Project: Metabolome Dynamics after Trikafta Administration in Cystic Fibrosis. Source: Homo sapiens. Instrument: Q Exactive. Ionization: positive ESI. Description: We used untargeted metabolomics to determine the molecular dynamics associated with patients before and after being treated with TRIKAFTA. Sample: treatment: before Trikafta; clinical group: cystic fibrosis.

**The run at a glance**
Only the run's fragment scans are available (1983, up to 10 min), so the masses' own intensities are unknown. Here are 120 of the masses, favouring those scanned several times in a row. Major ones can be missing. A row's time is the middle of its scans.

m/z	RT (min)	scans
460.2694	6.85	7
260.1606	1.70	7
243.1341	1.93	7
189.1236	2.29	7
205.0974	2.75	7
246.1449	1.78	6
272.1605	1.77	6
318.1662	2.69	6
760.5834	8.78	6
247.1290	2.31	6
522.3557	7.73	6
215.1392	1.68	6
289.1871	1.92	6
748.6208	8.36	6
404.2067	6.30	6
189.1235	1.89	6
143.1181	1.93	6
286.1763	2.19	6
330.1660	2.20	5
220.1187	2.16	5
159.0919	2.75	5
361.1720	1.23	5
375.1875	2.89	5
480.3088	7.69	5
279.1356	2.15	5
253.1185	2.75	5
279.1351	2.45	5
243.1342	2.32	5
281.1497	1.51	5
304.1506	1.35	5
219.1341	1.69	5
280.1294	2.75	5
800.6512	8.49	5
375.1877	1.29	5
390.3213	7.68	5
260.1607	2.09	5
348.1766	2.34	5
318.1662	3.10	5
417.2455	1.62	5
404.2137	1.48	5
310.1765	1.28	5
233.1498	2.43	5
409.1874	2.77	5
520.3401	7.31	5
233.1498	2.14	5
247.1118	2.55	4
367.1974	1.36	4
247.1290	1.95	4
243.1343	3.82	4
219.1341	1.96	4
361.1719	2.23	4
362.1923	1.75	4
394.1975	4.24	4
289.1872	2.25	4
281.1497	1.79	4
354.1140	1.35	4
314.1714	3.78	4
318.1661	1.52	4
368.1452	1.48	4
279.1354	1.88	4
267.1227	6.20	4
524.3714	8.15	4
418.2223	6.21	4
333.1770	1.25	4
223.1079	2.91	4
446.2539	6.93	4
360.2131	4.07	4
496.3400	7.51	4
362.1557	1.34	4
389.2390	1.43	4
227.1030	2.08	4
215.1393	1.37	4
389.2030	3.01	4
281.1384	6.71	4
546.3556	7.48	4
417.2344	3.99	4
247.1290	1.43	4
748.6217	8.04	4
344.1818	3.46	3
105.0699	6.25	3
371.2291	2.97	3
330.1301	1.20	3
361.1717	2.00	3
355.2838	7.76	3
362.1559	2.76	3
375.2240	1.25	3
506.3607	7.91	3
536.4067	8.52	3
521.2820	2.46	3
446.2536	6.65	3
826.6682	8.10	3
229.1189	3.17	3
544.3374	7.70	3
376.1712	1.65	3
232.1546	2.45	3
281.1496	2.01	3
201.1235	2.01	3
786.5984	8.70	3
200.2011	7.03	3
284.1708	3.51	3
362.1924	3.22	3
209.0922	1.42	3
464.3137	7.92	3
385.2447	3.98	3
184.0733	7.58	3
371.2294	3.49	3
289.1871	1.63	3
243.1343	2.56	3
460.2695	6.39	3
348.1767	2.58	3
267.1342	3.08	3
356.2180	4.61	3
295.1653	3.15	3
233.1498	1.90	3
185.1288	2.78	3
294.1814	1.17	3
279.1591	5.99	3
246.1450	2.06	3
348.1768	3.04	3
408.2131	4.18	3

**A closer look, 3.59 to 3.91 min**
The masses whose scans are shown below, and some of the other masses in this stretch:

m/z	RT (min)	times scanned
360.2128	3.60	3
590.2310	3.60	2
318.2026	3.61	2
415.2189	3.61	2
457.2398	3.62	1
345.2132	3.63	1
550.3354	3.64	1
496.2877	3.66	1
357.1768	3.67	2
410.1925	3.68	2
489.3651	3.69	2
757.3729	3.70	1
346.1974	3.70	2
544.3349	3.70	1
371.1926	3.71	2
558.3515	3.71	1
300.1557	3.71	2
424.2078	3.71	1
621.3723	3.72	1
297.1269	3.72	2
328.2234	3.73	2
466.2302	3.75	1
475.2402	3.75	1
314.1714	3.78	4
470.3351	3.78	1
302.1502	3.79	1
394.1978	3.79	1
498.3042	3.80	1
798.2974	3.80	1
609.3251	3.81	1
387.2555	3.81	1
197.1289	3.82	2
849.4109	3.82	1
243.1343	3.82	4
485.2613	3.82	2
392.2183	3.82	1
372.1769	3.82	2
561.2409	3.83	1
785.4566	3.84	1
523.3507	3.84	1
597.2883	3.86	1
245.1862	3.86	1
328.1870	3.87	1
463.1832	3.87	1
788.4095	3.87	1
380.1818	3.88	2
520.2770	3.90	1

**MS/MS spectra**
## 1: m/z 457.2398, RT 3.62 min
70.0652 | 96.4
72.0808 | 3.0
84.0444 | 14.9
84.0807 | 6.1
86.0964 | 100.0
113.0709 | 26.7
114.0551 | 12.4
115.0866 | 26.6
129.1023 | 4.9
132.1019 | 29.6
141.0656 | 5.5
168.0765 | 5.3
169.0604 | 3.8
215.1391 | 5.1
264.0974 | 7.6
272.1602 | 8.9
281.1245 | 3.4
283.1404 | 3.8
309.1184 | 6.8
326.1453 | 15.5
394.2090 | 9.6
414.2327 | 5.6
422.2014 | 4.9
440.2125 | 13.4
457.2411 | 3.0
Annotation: Ion formula probably C19H33N6O7+.
Peaks: 457.2411: C19H33N6O7+ precursor; 440.2125: C19H30N5O7+ (NH3 lost); 394.2090: C18H28N5O5+ (CH5NO2 lost); 326.1453: C13H20N5O5+; 309.1184: C13H17N4O5+; 272.1602: C12H22N3O4+; 264.0974: C12H14N3O4+; 215.1391: C10H19N2O3+; 168.0765: C7H10N3O2+; 141.0656: C6H9N2O2+; 132.1019: C6H14NO2+; 129.1023: C6H13N2O+; 115.0866: C5H11N2O+; 114.0551: C5H8NO2+; 113.0709: C5H9N2O+; 86.0964: C5H12N+; 84.0807: C5H10N+; 84.0444: C4H6NO+; 70.0652: C4H8N+

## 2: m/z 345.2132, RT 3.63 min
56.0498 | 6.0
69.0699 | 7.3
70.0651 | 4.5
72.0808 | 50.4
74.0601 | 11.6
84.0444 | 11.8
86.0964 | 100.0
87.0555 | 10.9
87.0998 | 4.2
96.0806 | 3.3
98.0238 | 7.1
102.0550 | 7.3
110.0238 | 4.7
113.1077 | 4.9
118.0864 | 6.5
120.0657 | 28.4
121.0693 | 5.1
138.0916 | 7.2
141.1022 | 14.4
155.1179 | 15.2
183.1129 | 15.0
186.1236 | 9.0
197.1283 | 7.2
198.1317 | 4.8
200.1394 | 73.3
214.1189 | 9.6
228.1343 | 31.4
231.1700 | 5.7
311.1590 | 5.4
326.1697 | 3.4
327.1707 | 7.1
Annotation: [M+H]+ of C15H28N4O5; a weak lead is Asn-Val-Ile, CCC(C)C(NC(=O)C(NC(=O)C(N)CC(N)=O)C(C)C)C(=O)O or something close to it.
Peaks: 231.1700: C11H23N2O3+; 228.1343: C10H18N3O3+; 214.1189: C9H16N3O3+; 200.1394: C9H18N3O2+; 197.1283: C10H17N2O2+; 186.1236: C8H16N3O2+; 183.1129: C9H15N2O2+; 155.1179: C8H15N2O+; 141.1022: C7H13N2O+; 138.0916: C8H12NO+; 120.0657: C4H10NO3+; 118.0864: C5H12NO2+; 113.1077: C6H13N2+; 110.0238: C5H4NO2+; 102.0550: C4H8NO2+; 98.0238: C4H4NO2+; 87.0555: C3H7N2O+; 86.0964: C5H12N+; 84.0444: C4H6NO+; 74.0601: C3H8NO+; 72.0808: C4H10N+; 70.0651: C4H8N+; 69.0699: C5H9+; 56.0498: C3H6N+

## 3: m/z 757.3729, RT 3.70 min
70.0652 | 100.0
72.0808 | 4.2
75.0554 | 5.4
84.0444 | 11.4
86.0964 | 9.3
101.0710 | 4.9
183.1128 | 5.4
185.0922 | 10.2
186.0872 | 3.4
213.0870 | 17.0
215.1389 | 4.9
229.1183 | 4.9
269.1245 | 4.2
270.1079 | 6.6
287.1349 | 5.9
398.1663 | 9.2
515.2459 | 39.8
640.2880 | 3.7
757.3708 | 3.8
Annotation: Ion formula probably C32H53N8O13+.
Peaks: 757.3708: C32H53N8O13+ precursor; 287.1349: C11H19N4O5+; 270.1079: C11H16N3O5+; 269.1245: C11H17N4O4+; 229.1183: C10H17N2O4+; 215.1389: C10H19N2O3+; 213.0870: C9H13N2O4+; 185.0922: C8H13N2O3+; 183.1128: C9H15N2O2+; 101.0710: C4H9N2O+; 86.0964: C5H12N+; 84.0444: C4H6NO+; 75.0554: C2H7N2O+; 72.0808: C4H10N+; 70.0652: C4H8N+

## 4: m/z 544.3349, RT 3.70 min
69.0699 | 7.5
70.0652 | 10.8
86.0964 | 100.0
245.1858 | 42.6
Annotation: Small ions: 86.0964 C5H12N+, 70.0652 C4H8N+, 69.0699 C5H9+. Often a marker: 86.0964 (leucine or isoleucine immonium); isomers are possible.

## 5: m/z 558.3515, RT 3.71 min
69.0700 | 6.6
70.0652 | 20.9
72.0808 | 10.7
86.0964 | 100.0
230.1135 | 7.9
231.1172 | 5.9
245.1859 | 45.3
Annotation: Small ions: 86.0964 C5H12N+, 72.0808 C4H10N+, 70.0652 C4H8N+, 69.0700 C5H9+. Often a marker: 86.0964 (leucine or isoleucine immonium), 70.0652 (proline immonium); isomers are possible.

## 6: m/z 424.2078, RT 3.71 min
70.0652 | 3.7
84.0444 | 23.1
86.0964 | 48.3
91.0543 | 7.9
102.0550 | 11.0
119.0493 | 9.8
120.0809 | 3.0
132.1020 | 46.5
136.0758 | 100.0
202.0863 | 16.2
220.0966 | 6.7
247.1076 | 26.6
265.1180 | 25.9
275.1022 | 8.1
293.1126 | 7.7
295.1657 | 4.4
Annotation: [M+H]+ of C20H29N3O7; a weak lead is Glu-Leu-Tyr, CC(C)CC(NC(=O)C(N)CCC(=O)O)C(=O)NC(Cc1ccc(O)cc1)C(=O)O or something close to it.
Peaks: 295.1657: C15H23N2O4+; 293.1126: C14H17N2O5+; 275.1022: C14H15N2O4+; 265.1180: C13H17N2O4+; 247.1076: C13H15N2O3+; 220.0966: C12H14NO3+; 202.0863: C12H12NO2+; 136.0758: C8H10NO+; 132.1020: C6H14NO2+; 119.0493: C8H7O+; 102.0550: C4H8NO2+; 91.0543: C7H7+; 86.0964: C5H12N+; 84.0444: C4H6NO+

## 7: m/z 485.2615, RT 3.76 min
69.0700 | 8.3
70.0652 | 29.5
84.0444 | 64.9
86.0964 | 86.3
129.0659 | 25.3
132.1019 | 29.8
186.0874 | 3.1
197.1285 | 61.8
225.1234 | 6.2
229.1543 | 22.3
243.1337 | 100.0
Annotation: Ion formula probably C22H37N4O8+. This ion alone may not settle the call.
Peaks: 243.1337: C11H19N2O4+; 229.1543: C11H21N2O3+; 225.1234: C11H17N2O3+; 197.1285: C10H17N2O2+; 132.1019: C6H14NO2+; 129.0659: C5H9N2O2+; 86.0964: C5H12N+; 84.0444: C4H6NO+; 70.0652: C4H8N+; 69.0700: C5H9+

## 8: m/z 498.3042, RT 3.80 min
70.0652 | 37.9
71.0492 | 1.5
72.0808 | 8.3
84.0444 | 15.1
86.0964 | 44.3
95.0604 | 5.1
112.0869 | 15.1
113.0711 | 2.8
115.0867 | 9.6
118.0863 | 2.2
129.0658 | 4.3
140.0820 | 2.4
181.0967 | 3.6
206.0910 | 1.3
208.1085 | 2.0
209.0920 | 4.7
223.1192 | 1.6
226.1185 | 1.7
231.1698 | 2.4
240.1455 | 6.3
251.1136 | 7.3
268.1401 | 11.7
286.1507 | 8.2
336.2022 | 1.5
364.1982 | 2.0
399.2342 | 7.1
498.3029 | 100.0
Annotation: Likely formula C22H39N7O6 ([M+H]+, ion C22H40N7O6+).
Possible structures for C22H39N7O6 [M+H]+ (probability): CC(C)CC(NC(=O)C(CCCNC(=N)N)NC(=O)C1CCC(=O)N1)C(=O)NC(C(=O)O)C(C)C (in silico), p=0.12; not listed, p=0.88
Peaks: 498.3029: C22H40N7O6+ precursor; 399.2342: C17H31N6O5+ (C5H9NO lost); 364.1982: C17H26N5O4+; 286.1507: C11H20N5O4+; 268.1401: C11H18N5O3+; 251.1136: C11H15N4O3+; 240.1455: C10H18N5O2+; 231.1698: C11H23N2O3+; 209.0920: C10H13N2O3+; 208.1085: C10H14N3O2+; 181.0967: C9H13N2O2+; 140.0820: C6H10N3O+; 129.0658: C5H9N2O2+; 118.0863: C5H12NO2+; 115.0867: C5H11N2O+; 113.0711: C5H9N2O+; 112.0869: C5H10N3+; 95.0604: C5H7N2+; 86.0964: C5H12N+; 84.0444: C4H6NO+; 72.0808: C4H10N+; 70.0652: C4H8N+

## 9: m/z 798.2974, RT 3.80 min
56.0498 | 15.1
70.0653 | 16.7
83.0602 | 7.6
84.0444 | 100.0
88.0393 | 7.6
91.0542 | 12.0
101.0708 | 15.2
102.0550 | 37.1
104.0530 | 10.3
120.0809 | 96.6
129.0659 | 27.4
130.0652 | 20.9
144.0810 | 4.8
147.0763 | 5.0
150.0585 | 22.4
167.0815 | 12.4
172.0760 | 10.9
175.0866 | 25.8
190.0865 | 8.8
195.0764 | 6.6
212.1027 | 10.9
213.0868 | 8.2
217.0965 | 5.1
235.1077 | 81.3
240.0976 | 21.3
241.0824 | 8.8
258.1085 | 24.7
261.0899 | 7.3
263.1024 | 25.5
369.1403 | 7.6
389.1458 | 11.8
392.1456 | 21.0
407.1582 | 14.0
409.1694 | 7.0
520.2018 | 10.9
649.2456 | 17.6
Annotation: Small ions: 167.0815 C8H11N2O2+, 130.0652 C9H8N+, 129.0659 C5H9N2O2+, 120.0809 C8H10N+, 102.0550 C4H8NO2+, 101.0708 C4H9N2O+, 91.0542 C7H7+, 88.0393 C3H6NO2+, 84.0444 C4H6NO+, 83.0602 C4H7N2+, 70.0653 C4H8N+, 56.0498 C3H6N+. Often a marker: 130.0652 (indole methylene), 120.0809 (phenylalanine immonium), 84.0444 (glutamate or glutamine fragment); isomers are possible.

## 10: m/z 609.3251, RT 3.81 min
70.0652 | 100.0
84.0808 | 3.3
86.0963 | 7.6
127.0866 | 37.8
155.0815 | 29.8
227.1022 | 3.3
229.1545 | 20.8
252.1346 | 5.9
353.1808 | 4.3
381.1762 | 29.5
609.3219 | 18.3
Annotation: Small ions: 155.0815 C7H11N2O2+, 127.0866 C6H11N2O+, 86.0963 C5H12N+, 70.0652 C4H8N+. Often a marker: 70.0652 (proline immonium); isomers are possible. Ranked ion formulas (unconfirmed): C28H45N6O9+, score 0.16.

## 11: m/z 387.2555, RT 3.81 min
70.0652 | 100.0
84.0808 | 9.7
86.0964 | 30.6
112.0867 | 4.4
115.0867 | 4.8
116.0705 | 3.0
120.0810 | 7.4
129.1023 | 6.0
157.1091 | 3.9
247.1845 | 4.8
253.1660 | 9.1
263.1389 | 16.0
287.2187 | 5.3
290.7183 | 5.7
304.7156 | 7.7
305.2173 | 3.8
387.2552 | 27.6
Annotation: Small ions: 129.1023 C6H13N2O+, 120.0810 C8H10N+, 86.0964 C5H12N+, 84.0808 C5H10N+, 70.0652 C4H8N+. Often a marker: 86.0964 (leucine or isoleucine immonium), 70.0652 (proline immonium); isomers are possible.

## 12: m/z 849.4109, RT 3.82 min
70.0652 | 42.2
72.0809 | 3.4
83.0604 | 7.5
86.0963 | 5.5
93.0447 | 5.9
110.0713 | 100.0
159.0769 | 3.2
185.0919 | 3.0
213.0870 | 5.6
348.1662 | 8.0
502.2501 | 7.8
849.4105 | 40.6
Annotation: Likely formula C37H56N10O13 ([M+H]+, ion C37H57N10O13+).
Peaks: 849.4105: C37H57N10O13+ precursor; 213.0870: C9H13N2O4+; 110.0713: C5H8N3+; 93.0447: C5H5N2+; 86.0963: C5H12N+; 83.0604: C4H7N2+; 70.0652: C4H8N+

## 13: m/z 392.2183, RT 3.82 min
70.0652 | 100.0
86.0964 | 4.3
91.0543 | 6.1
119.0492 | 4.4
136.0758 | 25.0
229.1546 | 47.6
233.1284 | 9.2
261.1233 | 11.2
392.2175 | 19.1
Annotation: [M+H]+ of C20H29N3O5; a weak lead is Tyr-Pro-Ile, CCC(C)C(NC(=O)C1CCCN1C(=O)C(N)Cc1ccc(O)cc1)C(=O)O or something close to it.
Possible structures for C20H29N3O5 [M+H]+ (probability): Tyr-Pro-Ile, CCC(C)C(NC(=O)C1CCCN1C(=O)C(N)Cc1ccc(O)cc1)C(=O)O, p=0.19; Tyr-Pro-Leu, CC(C)CC(NC(=O)C1CCCN1C(=O)C(N)Cc1ccc(O)cc1)C(=O)O, p=0.18; not listed, p=0.63
Peaks: 392.2175: C20H30N3O5+ precursor; 261.1233: C14H17N2O3+; 233.1284: C13H17N2O2+; 229.1546: C11H21N2O3+; 136.0758: C8H10NO+; 119.0492: C8H7O+; 91.0543: C7H7+; 86.0964: C5H12N+; 70.0652: C4H8N+

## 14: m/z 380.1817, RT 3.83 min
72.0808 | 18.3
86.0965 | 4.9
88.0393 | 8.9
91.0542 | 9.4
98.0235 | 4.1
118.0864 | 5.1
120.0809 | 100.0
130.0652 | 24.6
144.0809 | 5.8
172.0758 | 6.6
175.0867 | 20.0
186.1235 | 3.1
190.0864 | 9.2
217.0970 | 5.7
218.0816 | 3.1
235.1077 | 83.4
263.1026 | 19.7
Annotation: [M+H]+ of C18H25N3O6; a weak lead is Asp-Phe-Val, CC(C)C(NC(=O)C(Cc1ccccc1)NC(=O)C(N)CC(=O)O)C(=O)O or something close to it. Class: Polypeptides.
Peaks: 263.1026: C13H15N2O4+; 235.1077: C12H15N2O3+; 217.0970: C12H13N2O2+; 190.0864: C11H12NO2+; 175.0867: C10H11N2O+; 172.0758: C11H10NO+; 144.0809: C10H10N+; 130.0652: C9H8N+; 120.0809: C8H10N+; 118.0864: C5H12NO2+; 98.0235: C4H4NO2+; 91.0542: C7H7+; 88.0393: C3H6NO2+; 86.0965: C5H12N+; 72.0808: C4H10N+

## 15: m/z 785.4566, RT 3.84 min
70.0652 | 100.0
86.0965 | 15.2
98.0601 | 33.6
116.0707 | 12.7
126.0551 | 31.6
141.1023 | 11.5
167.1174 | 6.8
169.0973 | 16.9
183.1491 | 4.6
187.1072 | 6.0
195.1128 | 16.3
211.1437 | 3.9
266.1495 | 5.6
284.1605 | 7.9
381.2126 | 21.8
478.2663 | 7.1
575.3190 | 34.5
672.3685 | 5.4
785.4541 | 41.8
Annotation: Likely formula C39H60N8O9 ([M+H]+, ion C39H61N8O9+).
Peaks: 785.4541: C39H61N8O9+ precursor; 575.3190: C28H43N6O7+; 478.2663: C23H36N5O6+; 284.1605: C13H22N3O4+; 266.1495: C13H20N3O3+; 195.1128: C10H15N2O2+; 187.1072: C8H15N2O3+; 183.1491: C10H19N2O+; 169.0973: C8H13N2O2+; 167.1174: C9H15N2O+; 141.1023: C7H13N2O+; 126.0551: C6H8NO2+; 116.0707: C5H10NO2+; 98.0601: C5H8NO+; 86.0965: C5H12N+; 70.0652: C4H8N+

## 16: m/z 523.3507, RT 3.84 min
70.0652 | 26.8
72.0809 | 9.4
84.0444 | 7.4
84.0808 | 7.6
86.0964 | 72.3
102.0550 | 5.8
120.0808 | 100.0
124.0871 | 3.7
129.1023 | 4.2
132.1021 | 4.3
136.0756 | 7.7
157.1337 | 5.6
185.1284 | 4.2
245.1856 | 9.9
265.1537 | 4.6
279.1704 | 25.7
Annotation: Small ions: 157.1337 C8H17N2O+, 136.0756 C8H10NO+, 120.0808 C8H10N+, 102.0550 C4H8NO2+, 86.0964 C5H12N+, 84.0808 C5H10N+, 84.0444 C4H6NO+, 72.0809 C4H10N+, 70.0652 C4H8N+. Often a marker: 120.0808 (phenylalanine immonium), 86.0964 (leucine or isoleucine immonium), 70.0652 (proline immonium); isomers are possible. Ranked ion formulas (unconfirmed): C25H52N2O7P+, score 0.12.

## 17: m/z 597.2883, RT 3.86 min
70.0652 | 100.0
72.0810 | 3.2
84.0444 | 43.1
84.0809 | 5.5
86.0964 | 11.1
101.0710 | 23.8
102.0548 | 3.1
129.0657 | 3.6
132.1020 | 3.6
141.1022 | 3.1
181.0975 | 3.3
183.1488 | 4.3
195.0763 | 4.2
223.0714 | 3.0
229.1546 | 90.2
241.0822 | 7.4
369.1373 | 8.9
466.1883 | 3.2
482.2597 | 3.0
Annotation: Likely formula C26H40N6O10 ([M+H]+, ion C26H41N6O10+).
Peaks: 369.1373: C10H21N6O9+; 241.0822: C10H13N2O5+; 229.1546: C11H21N2O3+; 195.0763: C9H11N2O3+; 183.1488: C10H19N2O+; 101.0710: C4H9N2O+; 86.0964: C5H12N+; 84.0809: C5H10N+; 84.0444: C4H6NO+; 70.0652: C4H8N+

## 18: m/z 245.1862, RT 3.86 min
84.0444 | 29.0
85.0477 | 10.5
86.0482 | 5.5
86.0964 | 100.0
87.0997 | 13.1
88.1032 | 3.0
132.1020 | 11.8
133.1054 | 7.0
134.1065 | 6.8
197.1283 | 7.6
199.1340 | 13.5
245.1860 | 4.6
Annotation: Likely Leucylleucine, CC(C)CC(N)C(=O)NC(CC(C)C)C(=O)O or a close isomer (C12H24N2O3, [M+H]+). Class: Carboxylic acids and derivatives.
Possible structures for C12H24N2O3 [M+H]+ (probability): Leucylleucine, CC(C)CC(N)C(=O)NC(CC(C)C)C(=O)O, p=0.23; H-Leu-Ile-OH, CCC(C)C(NC(=O)C(N)CC(C)C)C(=O)O, p=0.11; H-Ile-Leu-OH, CCC(C)C(N)C(=O)NC(CC(C)C)C(=O)O, p=0.06; Isoleucylisoleucine, CCC(C)C(N)C(=O)NC(C(=O)O)C(C)CC, p=0.03; not listed, p=0.57
Peaks: 245.1860: C12H25N2O3+ precursor; 197.1283: C10H17N2O2+; 132.1020: C6H14NO2+; 86.0964: C5H12N+; 84.0444: C4H6NO+

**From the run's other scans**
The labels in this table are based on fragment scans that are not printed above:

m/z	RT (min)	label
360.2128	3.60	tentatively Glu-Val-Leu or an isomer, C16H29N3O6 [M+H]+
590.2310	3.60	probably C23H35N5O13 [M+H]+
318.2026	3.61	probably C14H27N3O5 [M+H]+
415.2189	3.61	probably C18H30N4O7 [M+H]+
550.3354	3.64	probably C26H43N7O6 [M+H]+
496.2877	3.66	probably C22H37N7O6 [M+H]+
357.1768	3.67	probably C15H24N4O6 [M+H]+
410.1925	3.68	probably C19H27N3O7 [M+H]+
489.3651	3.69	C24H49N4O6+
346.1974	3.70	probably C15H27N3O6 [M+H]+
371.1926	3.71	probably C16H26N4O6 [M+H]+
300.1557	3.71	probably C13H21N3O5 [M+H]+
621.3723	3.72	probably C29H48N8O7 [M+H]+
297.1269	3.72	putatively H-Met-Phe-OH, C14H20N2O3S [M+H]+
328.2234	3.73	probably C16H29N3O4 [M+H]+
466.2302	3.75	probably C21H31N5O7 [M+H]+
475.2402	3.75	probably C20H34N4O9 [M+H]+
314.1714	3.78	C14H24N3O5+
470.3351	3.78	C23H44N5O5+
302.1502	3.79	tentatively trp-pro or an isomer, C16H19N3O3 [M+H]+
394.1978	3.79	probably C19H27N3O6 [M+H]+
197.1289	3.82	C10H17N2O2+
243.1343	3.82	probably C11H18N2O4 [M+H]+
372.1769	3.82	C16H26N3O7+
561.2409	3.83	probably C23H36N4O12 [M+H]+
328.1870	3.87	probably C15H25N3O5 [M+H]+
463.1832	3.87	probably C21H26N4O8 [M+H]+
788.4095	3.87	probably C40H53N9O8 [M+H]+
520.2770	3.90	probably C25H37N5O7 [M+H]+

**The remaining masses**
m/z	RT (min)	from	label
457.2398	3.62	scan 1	tentatively C19H33N6O7+
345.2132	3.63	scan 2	tentatively Asn-Val-Ile or an isomer, C15H28N4O5 [M+H]+
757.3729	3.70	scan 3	tentatively C32H53N8O13+
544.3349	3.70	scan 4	unlabelled
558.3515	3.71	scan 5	unlabelled
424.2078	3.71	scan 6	tentatively Glu-Leu-Tyr or an isomer, C20H29N3O7 [M+H]+
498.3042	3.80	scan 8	probably C22H39N7O6 [M+H]+
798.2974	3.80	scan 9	unlabelled
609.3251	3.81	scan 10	unlabelled
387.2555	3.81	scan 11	unlabelled
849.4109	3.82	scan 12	probably C37H56N10O13 [M+H]+
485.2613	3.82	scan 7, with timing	probably [2M+H]+ of the molecule that gives 243.1343 (C11H18N2O4)
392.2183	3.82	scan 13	tentatively Tyr-Pro-Ile or an isomer, C20H29N3O5 [M+H]+
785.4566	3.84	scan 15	probably C39H60N8O9 [M+H]+
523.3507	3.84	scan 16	unlabelled
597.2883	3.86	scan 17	probably C26H40N6O10 [M+H]+
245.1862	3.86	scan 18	likely Leucylleucine or an isomer, C12H24N2O3 [M+H]+
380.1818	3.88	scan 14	tentatively Asp-Phe-Val or an isomer, C18H25N3O6 [M+H]+

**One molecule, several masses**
- At 3.82 min, 2 masses probably come from one molecule, C11H18N2O4: 243.1343 [M+H]+ and 485.2613 [2M+H]+.